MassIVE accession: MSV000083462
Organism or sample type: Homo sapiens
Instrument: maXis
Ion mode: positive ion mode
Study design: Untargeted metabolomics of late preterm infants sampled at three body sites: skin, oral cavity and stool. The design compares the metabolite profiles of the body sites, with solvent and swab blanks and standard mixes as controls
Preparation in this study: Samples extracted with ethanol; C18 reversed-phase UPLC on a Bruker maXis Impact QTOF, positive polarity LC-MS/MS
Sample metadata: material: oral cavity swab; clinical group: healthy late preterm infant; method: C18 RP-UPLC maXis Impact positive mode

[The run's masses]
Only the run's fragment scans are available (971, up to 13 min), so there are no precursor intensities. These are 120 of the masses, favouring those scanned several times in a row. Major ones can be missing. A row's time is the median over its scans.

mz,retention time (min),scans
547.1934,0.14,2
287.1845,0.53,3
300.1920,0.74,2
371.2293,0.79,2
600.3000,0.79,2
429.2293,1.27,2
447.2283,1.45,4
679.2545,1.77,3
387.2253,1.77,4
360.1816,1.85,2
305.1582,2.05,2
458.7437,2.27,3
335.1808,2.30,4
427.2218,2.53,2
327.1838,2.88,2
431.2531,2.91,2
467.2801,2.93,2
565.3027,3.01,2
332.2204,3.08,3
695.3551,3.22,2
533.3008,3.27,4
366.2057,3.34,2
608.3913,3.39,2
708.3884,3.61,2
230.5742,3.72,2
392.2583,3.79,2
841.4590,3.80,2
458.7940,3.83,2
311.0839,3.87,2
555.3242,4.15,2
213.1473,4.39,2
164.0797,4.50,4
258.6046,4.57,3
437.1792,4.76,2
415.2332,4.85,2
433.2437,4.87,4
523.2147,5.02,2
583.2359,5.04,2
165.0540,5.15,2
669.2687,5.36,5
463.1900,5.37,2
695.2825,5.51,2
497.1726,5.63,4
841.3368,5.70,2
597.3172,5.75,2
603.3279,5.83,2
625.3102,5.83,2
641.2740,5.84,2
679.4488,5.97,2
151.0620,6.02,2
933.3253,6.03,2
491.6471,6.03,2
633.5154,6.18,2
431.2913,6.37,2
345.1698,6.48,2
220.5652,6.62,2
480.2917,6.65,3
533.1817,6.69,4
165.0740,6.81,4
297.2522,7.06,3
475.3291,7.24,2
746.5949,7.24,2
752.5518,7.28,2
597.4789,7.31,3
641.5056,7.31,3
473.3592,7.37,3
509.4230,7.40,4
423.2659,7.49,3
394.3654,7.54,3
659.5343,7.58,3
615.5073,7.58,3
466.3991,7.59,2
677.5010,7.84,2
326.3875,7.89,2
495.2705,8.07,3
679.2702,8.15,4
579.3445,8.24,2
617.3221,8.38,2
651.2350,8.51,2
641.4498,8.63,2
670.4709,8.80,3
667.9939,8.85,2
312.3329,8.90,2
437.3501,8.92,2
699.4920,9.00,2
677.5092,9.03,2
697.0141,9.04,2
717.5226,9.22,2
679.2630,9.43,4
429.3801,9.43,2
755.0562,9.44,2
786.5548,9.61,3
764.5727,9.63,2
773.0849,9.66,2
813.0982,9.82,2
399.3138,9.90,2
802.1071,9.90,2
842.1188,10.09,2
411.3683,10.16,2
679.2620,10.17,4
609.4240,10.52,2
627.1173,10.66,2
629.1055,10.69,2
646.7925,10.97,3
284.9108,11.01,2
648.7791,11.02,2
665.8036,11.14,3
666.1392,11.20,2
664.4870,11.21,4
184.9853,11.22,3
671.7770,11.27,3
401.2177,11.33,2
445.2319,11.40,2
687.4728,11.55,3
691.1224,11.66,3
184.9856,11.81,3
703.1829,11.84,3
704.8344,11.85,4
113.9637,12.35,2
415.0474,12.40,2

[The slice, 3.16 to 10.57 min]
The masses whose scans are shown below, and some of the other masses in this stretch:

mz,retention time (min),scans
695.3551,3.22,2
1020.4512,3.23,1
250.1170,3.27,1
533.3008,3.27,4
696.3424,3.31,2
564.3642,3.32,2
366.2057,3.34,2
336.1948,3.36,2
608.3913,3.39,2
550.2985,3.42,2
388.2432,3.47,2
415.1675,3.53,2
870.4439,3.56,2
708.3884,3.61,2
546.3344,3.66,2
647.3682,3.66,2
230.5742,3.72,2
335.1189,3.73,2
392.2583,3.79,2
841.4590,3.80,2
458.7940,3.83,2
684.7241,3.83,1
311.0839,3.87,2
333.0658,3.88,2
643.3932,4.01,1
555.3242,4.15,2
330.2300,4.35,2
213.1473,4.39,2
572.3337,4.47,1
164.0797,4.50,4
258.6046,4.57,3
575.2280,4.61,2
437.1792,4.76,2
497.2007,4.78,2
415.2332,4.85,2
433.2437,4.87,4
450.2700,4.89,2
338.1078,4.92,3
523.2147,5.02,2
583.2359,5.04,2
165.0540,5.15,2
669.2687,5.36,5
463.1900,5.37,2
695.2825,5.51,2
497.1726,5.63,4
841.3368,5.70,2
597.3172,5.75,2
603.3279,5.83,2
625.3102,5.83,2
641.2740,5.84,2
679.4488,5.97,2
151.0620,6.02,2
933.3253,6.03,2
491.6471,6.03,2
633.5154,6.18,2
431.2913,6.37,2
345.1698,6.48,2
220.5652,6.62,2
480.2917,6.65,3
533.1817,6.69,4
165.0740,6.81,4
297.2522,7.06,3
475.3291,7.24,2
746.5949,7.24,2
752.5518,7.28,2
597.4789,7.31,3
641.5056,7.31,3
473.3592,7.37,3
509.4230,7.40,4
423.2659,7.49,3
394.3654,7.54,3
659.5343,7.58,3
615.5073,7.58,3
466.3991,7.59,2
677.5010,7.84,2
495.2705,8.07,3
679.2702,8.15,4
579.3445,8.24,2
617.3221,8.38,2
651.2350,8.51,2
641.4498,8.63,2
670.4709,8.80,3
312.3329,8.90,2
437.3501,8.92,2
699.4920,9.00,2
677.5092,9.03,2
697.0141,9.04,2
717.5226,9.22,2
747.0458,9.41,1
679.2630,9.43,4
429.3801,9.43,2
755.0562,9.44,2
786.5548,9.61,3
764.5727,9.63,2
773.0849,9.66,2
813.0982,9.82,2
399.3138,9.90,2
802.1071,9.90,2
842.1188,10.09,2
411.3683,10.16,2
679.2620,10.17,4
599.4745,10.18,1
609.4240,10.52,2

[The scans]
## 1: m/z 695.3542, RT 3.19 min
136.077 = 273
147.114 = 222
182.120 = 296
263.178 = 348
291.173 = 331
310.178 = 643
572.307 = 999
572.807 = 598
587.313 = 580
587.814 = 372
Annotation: No annotation.

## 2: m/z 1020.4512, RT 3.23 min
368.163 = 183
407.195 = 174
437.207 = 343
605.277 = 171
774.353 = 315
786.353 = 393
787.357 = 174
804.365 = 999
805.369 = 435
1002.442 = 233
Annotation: Precursor loses H2O to 1002.442.

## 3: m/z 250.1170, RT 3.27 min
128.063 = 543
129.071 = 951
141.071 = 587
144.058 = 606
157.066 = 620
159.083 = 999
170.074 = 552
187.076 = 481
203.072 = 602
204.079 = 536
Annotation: Ion formula C14H17O4+; adduct and structure open. What was isolated is the M+1 isotope of that ion.

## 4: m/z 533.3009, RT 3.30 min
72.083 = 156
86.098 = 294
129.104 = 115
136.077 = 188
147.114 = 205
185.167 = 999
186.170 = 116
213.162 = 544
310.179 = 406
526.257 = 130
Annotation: By mass alone: 86.098 C5H12N+, 72.083 C4H10N+.

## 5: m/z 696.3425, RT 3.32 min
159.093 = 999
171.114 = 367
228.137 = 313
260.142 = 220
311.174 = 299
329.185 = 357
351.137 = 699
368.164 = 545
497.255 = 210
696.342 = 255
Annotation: Tentatively CC(NC(=O)C(N)C(C)C)C(=O)NCC(=O)NC(C(=O)NC(Cc1c[nH]c2ccccc12)C(=O)NC(Cc1ccc(O)cc1)C(=O)O)C(C)O or a related isomer (C34H45N7O9, [M+H]+). Class: Polypeptides.
Peaks: m/z 159.093 C10H11N2+; m/z 171.114 C8H15N2O2+; m/z 696.342 C34H46N7O9+ (precursor)
Candidates for C34H45N7O9 [M+H]+, with the chance of each: CC(NC(=O)C(N)C(C)C)C(=O)NCC(=O)NC(C(=O)NC(Cc1c[nH]c2ccccc12)C(=O)NC(Cc1ccc(O)cc1)C(=O)O)C(C)O, p=41%; none of these, p=59%

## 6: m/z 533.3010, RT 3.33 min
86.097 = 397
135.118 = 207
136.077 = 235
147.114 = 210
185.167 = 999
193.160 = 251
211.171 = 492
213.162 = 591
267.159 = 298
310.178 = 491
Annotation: By mass alone: 86.097 C5H12N+.

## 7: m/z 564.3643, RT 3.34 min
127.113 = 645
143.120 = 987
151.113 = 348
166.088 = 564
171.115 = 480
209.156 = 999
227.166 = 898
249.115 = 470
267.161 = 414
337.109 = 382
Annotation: Best ion formula, uncertain: C24H54NO13+. This scan alone may not settle the call.
Peaks: m/z 127.113 C8H15O+; m/z 151.113 C10H15O+; m/z 166.088 C9H12NO2+; m/z 209.156 C13H21O2+; m/z 227.166 C13H23O3+; m/z 249.115 C14H17O4+; m/z 267.161 C15H23O4+

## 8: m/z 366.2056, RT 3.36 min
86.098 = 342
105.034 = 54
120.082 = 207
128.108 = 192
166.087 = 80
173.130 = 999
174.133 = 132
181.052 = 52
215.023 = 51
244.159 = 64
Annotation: Best ion formula, uncertain: C18H28N3O5+. This scan alone may not settle the call.
Peaks: m/z 86.098 C5H12N+; m/z 105.034 C7H5O+; m/z 120.082 C8H10N+; m/z 128.108 C7H14NO+; m/z 166.087 C9H12NO2+; m/z 173.130 C8H17N2O2+
Candidates for C18H27N3O5 [M+H]+, with the chance of each: Ser-Leu-Phe, CC(C)CC(NC(=O)C(N)CO)C(=O)NC(Cc1ccccc1)C(=O)O, p=13%; Ser-Ile-Phe, CCC(C)C(NC(=O)C(N)CO)C(=O)NC(Cc1ccccc1)C(=O)O, p=3%; none of these, p=84%

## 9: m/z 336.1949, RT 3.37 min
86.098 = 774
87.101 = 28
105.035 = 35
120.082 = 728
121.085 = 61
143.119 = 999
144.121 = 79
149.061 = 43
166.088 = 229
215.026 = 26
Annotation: Likely formula C17H25N3O4 ([M+H]+, ion C17H26N3O4+).
Peaks: m/z 86.098 C5H12N+; m/z 120.082 C8H10N+; m/z 143.119 C7H15N2O+; m/z 149.061 C9H9O2+; m/z 166.088 C9H12NO2+

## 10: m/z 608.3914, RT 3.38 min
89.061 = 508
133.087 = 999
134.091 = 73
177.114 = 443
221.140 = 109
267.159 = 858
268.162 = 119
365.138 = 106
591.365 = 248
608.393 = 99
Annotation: [M+NH4]+ of C26H54O14; best candidate, uncertain: HO-PEG13-OH, OCCOCCOCCOCCOCCOCCOCCOCCOCCOCCOCCOCCOCCO. Class: Organooxygen compounds.
Peaks: m/z 89.061 C4H9O2+; m/z 133.087 C6H13O3+; m/z 177.114 C8H17O4+; m/z 221.140 C10H21O5+; m/z 267.159 C15H23O4+; m/z 591.365 C26H55O14+; m/z 608.393 C26H58NO14+ (precursor)
Candidates for C26H54O14 [M+NH4]+, with the chance of each: HO-PEG13-OH, OCCOCCOCCOCCOCCOCCOCCOCCOCCOCCOCCOCCOCCO, p=62%; none of these, p=38%

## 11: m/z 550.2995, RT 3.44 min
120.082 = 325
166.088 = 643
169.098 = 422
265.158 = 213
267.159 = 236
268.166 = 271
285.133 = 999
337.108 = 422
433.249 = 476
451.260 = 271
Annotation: Unknown.

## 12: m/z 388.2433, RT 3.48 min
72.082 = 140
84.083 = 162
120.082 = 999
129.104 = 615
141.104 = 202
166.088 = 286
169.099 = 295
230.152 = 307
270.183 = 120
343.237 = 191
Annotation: By mass alone: 84.083 C5H10N+, 72.082 C4H10N+.

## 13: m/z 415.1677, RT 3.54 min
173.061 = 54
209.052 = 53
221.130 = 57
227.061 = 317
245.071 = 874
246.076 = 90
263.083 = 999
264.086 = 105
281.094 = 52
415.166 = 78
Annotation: Best ion formula, uncertain: C30H23O2+. May be an in-source fragment. Some main peaks are unassigned, so the spectrum may be mixed.

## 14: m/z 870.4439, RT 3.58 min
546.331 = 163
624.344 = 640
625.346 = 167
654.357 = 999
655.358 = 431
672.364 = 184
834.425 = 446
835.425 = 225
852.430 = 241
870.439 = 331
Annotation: Precursor loses H2O to 852.430, 2 H2O to 834.425.

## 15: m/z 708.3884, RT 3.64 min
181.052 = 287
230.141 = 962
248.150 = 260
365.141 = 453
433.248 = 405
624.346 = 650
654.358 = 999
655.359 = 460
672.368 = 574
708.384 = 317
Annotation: Ranked ion formulas (unconfirmed): C37H59NO10P+, score 0.43. Precursor loses 2 H2O to 672.368, 3 H2O to 654.358.

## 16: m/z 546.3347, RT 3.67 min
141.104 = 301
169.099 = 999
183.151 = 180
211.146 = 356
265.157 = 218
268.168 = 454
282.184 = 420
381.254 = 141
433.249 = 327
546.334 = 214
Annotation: Tentatively CCC(C)C(N)C(=O)N1CCCC1C(=O)NC(C)C(=O)NC(C(=O)NC(Cc1ccccc1)C(=O)O)C(C)C or a related isomer (C28H43N5O6, [M+H]+). Class: Polypeptides. This scan alone may not settle the call.
Peaks: m/z 141.104 C7H13N2O+; m/z 169.099 C8H13N2O2+; m/z 183.151 C10H19N2O+; m/z 211.146 C11H19N2O2+; m/z 546.334 C28H44N5O6+ (precursor)
Candidates for C28H43N5O6 [M+H]+, with the chance of each: CCC(C)C(N)C(=O)N1CCCC1C(=O)NC(C)C(=O)NC(C(=O)NC(Cc1ccccc1)C(=O)O)C(C)C, p=33%; CC(C)CC(N)C(=O)N1CCCC1C(=O)NC(C)C(=O)NC(C(=O)NC(Cc1ccccc1)C(=O)O)C(C)C (in silico), p=3%; none of these, p=64%

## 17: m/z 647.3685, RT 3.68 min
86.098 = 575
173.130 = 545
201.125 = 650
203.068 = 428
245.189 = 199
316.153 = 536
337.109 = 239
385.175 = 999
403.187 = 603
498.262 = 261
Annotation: Tentatively CCC(C)C(NC(=O)C(CC(=O)O)NC(=O)C(N)CO)C(=O)NC(CO)C(=O)NC(CC(C)C)C(=O)NC(CC(C)C)C(=O)O or a related isomer (C28H50N6O11, [M+H]+).
Peaks: m/z 86.098 C5H12N+; m/z 173.130 C8H17N2O2+; m/z 201.125 C9H17N2O3+; m/z 403.187 C16H27N4O8+

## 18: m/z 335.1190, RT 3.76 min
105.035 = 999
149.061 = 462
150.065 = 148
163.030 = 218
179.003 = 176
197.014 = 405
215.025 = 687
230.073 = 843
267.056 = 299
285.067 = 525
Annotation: Ranked ion formulas (unconfirmed): C15H19N4O3S+, score 0.12. Precursor loses C5H8 to 267.056.

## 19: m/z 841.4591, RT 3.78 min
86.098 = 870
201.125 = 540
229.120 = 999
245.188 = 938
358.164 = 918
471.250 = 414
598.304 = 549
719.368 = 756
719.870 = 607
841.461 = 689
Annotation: By mass alone: 86.098 C5H12N+.

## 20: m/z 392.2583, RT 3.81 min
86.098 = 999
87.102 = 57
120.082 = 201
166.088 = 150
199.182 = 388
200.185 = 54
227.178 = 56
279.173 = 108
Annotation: Tentatively Leu-Leu-Phe, CC(C)CC(N)C(=O)NC(CC(C)C)C(=O)NC(Cc1ccccc1)C(=O)O or a related isomer (C21H33N3O4, [M+H]+). Class: Polypeptides. This scan alone may not settle the call.
Peaks: m/z 86.098 C5H12N+; m/z 120.082 C8H10N+; m/z 166.088 C9H12NO2+; m/z 199.182 C11H23N2O+
Candidates for C21H33N3O4 [M+H]+, with the chance of each: Leu-Leu-Phe, CC(C)CC(N)C(=O)NC(CC(C)C)C(=O)NC(Cc1ccccc1)C(=O)O, p=17%; Ile-Leu-Phe, CCC(C)C(N)C(=O)NC(CC(C)C)C(=O)NC(Cc1ccccc1)C(=O)O, p=4%; Leu-Ile-Phe, CCC(C)C(NC(=O)C(N)CC(C)C)C(=O)NC(Cc1ccccc1)C(=O)O, p=4%; Ile-Ile-Phe, CCC(C)C(N)C(=O)NC(C(=O)NC(Cc1ccccc1)C(=O)O)C(C)CC, p=3%; none of these, p=72%

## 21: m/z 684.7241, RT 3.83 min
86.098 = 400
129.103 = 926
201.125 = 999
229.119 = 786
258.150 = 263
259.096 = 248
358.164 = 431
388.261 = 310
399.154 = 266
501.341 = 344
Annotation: By mass alone: 86.098 C5H12N+.

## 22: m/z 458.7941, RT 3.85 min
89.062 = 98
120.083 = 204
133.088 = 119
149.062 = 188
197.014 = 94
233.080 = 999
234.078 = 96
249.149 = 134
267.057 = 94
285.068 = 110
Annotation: No confident match or formula.

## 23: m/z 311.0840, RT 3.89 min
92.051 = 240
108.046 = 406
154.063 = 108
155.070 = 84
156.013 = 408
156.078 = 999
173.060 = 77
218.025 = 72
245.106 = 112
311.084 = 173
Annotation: [M+H]+ of C12H14N4O4S; best candidate, uncertain: Sulfadimethoxine, COc1cc(NS(=O)(=O)c2ccc(N)cc2)nc(OC)n1. Class: Benzene and substituted derivatives. This scan alone may not settle the call.
Peaks: m/z 92.051 C6H6N+; m/z 108.046 C6H6NO+; m/z 155.070 C8H11O3+; m/z 156.013 C6H6NO2S+; m/z 156.078 C6H10N3O2+; m/z 218.025 C6H8N3O4S+; m/z 245.106 C12H13N4O2+; m/z 311.084 C12H15N4O4S+ (precursor)
Candidates for C12H14N4O4S [M+H]+, with the chance of each: Sulfadimethoxine, COc1cc(NS(=O)(=O)c2ccc(N)cc2)nc(OC)n1, p=66%; sulphamoprine, COc1cc(OC)nc(NS(=O)(=O)c2ccc(N)cc2)n1, p=8%; Sulfadoxine, COc1ncnc(NS(=O)(=O)c2ccc(N)cc2)c1OC, p=4%; none of these, p=22%

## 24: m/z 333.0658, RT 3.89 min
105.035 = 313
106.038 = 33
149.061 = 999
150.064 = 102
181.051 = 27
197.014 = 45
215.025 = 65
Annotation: Elutes with scan 23, and together they fit one molecule, C12H14N4O4S, as [M+H]+ there and [M+Na]+ here. [M+Na]+ of C12H14N4O4S; best candidate, uncertain: Sulfadimethoxine, COc1cc(NS(=O)(=O)c2ccc(N)cc2)nc(OC)n1. Class: Benzene and substituted derivatives. Another ion of the same compound would help confirm this.
Peaks: m/z 105.035 C7H5O+; m/z 149.061 C9H9O2+

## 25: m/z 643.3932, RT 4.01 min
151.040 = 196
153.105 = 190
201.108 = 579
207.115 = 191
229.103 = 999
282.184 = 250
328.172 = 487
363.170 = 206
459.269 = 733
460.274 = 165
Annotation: No confident match or formula.

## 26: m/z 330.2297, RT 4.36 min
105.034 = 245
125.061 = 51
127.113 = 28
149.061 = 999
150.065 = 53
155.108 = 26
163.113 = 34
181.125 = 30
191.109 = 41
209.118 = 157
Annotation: Likely formula C17H28O5 ([M+NH4]+, ion C17H32NO5+). This scan alone may not settle the call.
Peaks: m/z 105.034 C7H5O+; m/z 125.061 C7H9O2+; m/z 149.061 C9H9O2+

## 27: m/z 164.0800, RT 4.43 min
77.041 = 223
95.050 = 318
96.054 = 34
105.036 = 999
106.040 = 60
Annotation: Ion formula C10H11O2+; adduct and structure open. What was isolated is the M+1 isotope of that ion.

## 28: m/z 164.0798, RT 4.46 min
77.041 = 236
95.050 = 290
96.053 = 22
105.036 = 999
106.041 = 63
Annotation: Ion formula C10H11O2+; adduct and structure open. What was isolated is the M+1 isotope of that ion.

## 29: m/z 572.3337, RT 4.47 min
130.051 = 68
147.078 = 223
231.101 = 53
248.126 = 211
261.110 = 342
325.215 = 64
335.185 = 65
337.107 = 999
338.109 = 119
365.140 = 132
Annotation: Ranked ion formulas (unconfirmed): C31H46N3O7+, score 0.20.

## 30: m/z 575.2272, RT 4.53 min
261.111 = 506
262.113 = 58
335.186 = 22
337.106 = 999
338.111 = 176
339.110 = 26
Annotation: Best ion formula, uncertain: C31H36NaO9+.

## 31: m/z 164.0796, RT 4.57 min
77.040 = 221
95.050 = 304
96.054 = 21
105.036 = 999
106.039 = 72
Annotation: Best ion formula, uncertain: C10H11O2+. What was isolated is the M+1 isotope of that ion.

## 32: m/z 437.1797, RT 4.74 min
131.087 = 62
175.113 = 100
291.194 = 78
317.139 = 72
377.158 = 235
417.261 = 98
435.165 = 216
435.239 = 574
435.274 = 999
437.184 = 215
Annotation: Likely formula C20H30O9 ([M+Na]+, ion C20H30NaO9+). Some main peaks are unassigned, so the spectrum may be mixed.

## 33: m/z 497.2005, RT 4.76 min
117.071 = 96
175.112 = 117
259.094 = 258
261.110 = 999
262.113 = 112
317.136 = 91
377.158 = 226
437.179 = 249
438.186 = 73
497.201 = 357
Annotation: Likely formula C22H34O11 ([M+Na]+, ion C22H34NaO11+). This scan alone may not settle the call.
Peaks: m/z 117.071 C9H9+; m/z 259.094 C13H16NaO4+; m/z 317.136 C16H22NaO5+; m/z 437.179 C20H30NaO9+; m/z 497.201 C22H34NaO11+ (precursor)

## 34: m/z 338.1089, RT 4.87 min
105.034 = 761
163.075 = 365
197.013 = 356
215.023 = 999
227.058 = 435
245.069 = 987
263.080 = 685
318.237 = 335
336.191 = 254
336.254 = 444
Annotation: Best ion formula, uncertain: C18H18NaO5+. What was isolated is the M+1 isotope of that ion.

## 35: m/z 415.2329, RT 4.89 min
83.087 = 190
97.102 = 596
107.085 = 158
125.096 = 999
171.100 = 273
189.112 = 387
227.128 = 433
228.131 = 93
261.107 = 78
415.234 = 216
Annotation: Best ion formula, uncertain: C21H35O8+.
Peaks: m/z 83.087 C6H11+; m/z 97.102 C7H13+; m/z 107.085 C8H11+; m/z 125.096 C8H13O+; m/z 171.100 C9H15O3+; m/z 189.112 C9H17O4+; m/z 227.128 C12H19O4+; m/z 415.234 C21H35O8+ (precursor)

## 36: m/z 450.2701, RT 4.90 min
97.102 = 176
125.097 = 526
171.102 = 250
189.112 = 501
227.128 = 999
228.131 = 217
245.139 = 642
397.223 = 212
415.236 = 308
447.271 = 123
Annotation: Best ion formula, uncertain: C21H40NO9+.
Peaks: m/z 97.102 C7H13+; m/z 125.097 C8H13O+; m/z 171.102 C9H15O3+; m/z 189.112 C9H17O4+; m/z 227.128 C12H19O4+; m/z 245.139 C12H21O5+; m/z 397.223 C21H33O7+; m/z 415.236 C21H35O8+

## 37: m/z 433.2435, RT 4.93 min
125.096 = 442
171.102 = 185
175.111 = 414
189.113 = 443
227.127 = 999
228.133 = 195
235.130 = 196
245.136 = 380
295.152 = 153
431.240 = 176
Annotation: Best ion formula, uncertain: C21H37O9+.
Peaks: m/z 125.096 C8H13O+; m/z 171.102 C9H15O3+; m/z 175.111 C12H15O+; m/z 189.113 C9H17O4+; m/z 227.127 C12H19O4+

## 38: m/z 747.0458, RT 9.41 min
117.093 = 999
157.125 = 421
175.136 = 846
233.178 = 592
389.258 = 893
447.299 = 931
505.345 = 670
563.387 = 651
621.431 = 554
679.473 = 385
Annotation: By mass alone: 157.125 C9H17O2+, 117.093 C6H13O2+.

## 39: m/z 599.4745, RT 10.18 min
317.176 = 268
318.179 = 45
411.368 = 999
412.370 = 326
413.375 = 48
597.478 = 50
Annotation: Likely formula C38H62O5 ([M+H]+, ion C38H63O5+).
Peaks: m/z 317.176 C19H25O4+; m/z 411.368 C29H47O+
Candidates for C38H62O5 [M+H]+, with the chance of each: CCC(CCC(C)C1CCC2C3C(=O)C=C4CC(OC(=O)CCCCCCCC(=O)O)CCC4(C)C3CCC12C)C(C)C (in silico), p=15%; none of these, p=85%

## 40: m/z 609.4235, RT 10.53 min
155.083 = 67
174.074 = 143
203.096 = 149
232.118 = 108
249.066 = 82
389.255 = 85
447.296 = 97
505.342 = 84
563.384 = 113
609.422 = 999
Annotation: Precursor loses C2H6O to 563.384.

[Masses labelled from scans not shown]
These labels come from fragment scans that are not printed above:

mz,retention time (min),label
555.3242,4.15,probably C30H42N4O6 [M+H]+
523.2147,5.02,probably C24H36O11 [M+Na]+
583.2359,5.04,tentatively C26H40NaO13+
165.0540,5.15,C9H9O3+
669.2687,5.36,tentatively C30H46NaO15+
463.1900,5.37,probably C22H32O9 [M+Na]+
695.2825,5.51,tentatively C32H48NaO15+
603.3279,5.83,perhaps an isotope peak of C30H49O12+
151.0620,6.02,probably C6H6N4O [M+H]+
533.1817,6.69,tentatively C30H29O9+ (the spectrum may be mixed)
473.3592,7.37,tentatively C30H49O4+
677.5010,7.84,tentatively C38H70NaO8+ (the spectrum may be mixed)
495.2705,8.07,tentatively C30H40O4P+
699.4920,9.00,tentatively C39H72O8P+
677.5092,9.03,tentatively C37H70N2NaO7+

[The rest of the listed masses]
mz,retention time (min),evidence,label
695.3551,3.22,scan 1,not assigned
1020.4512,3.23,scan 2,not assigned
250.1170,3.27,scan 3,perhaps an isotope peak of C14H17O4+
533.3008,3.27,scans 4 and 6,not assigned
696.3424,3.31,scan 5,"tentatively CC(NC(=O)C(N)C(C)C)C(=O)NCC(=O)NC(C(=O)NC(Cc1c[nH]c2ccccc12)C(=O)NC(Cc1ccc(O)cc1)C(=O)O)C(C)O or an isomer, C34H45N7O9 [M+H]+"
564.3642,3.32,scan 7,tentatively C24H54NO13+
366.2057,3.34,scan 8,tentatively C18H28N3O5+
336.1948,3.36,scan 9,probably C17H25N3O4 [M+H]+
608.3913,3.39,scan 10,"tentatively HO-PEG13-OH, C26H54O14 [M+NH4]+, usually a lab contaminant"
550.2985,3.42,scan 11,not assigned
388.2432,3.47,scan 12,not assigned
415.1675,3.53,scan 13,tentatively C30H23O2+ (the spectrum may be mixed)
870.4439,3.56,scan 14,not assigned
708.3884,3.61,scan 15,not assigned
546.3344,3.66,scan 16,"tentatively CCC(C)C(N)C(=O)N1CCCC1C(=O)NC(C)C(=O)NC(C(=O)NC(Cc1ccccc1)C(=O)O)C(C)C or an isomer, C28H43N5O6 [M+H]+"
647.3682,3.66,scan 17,"tentatively CCC(C)C(NC(=O)C(CC(=O)O)NC(=O)C(N)CO)C(=O)NC(CO)C(=O)NC(CC(C)C)C(=O)NC(CC(C)C)C(=O)O or an isomer, C28H50N6O11 [M+H]+"
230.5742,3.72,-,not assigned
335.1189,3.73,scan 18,not assigned
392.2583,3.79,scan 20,"tentatively Leu-Leu-Phe or an isomer, C21H33N3O4 [M+H]+"
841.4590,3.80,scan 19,not assigned
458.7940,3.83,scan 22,not assigned
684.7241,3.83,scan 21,not assigned
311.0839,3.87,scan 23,"tentatively Sulfadimethoxine, C12H14N4O4S [M+H]+, often an added standard"
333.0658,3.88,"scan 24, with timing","probably [M+Na]+ of the molecule that gives 311.0839 (tentatively Sulfadimethoxine), often an added standard"
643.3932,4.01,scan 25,not assigned
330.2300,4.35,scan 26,probably C17H28O5 [M+NH4]+
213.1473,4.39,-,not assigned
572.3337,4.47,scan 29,not assigned
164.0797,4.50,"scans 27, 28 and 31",perhaps an isotope peak of C10H11O2+
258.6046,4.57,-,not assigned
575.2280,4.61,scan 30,tentatively C31H36NaO9+
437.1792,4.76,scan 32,probably C20H30O9 [M+Na]+ (the spectrum may be mixed)
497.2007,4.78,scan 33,probably C22H34O11 [M+Na]+
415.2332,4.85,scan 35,tentatively C21H35O8+
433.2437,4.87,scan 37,tentatively C21H37O9+
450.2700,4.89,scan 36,tentatively C21H40NO9+
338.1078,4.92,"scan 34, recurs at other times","perhaps an isotope peak of C18H18NaO5+ (perhaps background, or a peak's tail)"
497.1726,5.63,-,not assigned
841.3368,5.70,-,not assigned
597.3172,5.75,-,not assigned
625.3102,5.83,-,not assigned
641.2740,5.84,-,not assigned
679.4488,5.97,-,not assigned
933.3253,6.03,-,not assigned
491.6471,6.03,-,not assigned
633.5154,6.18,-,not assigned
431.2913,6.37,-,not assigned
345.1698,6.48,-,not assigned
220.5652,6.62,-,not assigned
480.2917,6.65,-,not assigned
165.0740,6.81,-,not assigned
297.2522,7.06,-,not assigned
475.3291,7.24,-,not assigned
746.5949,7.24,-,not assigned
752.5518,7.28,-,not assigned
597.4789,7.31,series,"likely an ethoxylated polymer, in a series 44.026 Da apart in neutral mass"
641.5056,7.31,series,"likely an ethoxylated polymer, in a series 44.026 Da apart in neutral mass"
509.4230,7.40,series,"likely an ethoxylated polymer, in a series 44.026 Da apart in neutral mass"
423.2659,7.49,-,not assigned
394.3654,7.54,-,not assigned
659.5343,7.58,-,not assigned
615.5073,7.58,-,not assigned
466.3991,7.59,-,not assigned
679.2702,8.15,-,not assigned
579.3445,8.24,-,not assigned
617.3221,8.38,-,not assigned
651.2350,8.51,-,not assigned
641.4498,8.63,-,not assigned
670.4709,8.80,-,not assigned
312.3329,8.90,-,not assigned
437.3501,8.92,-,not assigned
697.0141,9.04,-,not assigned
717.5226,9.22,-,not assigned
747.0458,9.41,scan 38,not assigned
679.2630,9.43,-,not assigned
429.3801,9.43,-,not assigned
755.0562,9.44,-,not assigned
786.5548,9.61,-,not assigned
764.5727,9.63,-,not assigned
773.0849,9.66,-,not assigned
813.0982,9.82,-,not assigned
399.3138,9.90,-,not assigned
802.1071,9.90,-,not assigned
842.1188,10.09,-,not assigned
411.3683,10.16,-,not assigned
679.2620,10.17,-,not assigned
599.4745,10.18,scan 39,probably C38H62O5 [M+H]+
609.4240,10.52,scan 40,not assigned

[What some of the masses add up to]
- At 3.87 min, 2 masses probably come from one molecule, tentatively Sulfadimethoxine (C12H14N4O4S), often an added standard: 311.0839 [M+H]+ and 333.0658 [M+Na]+.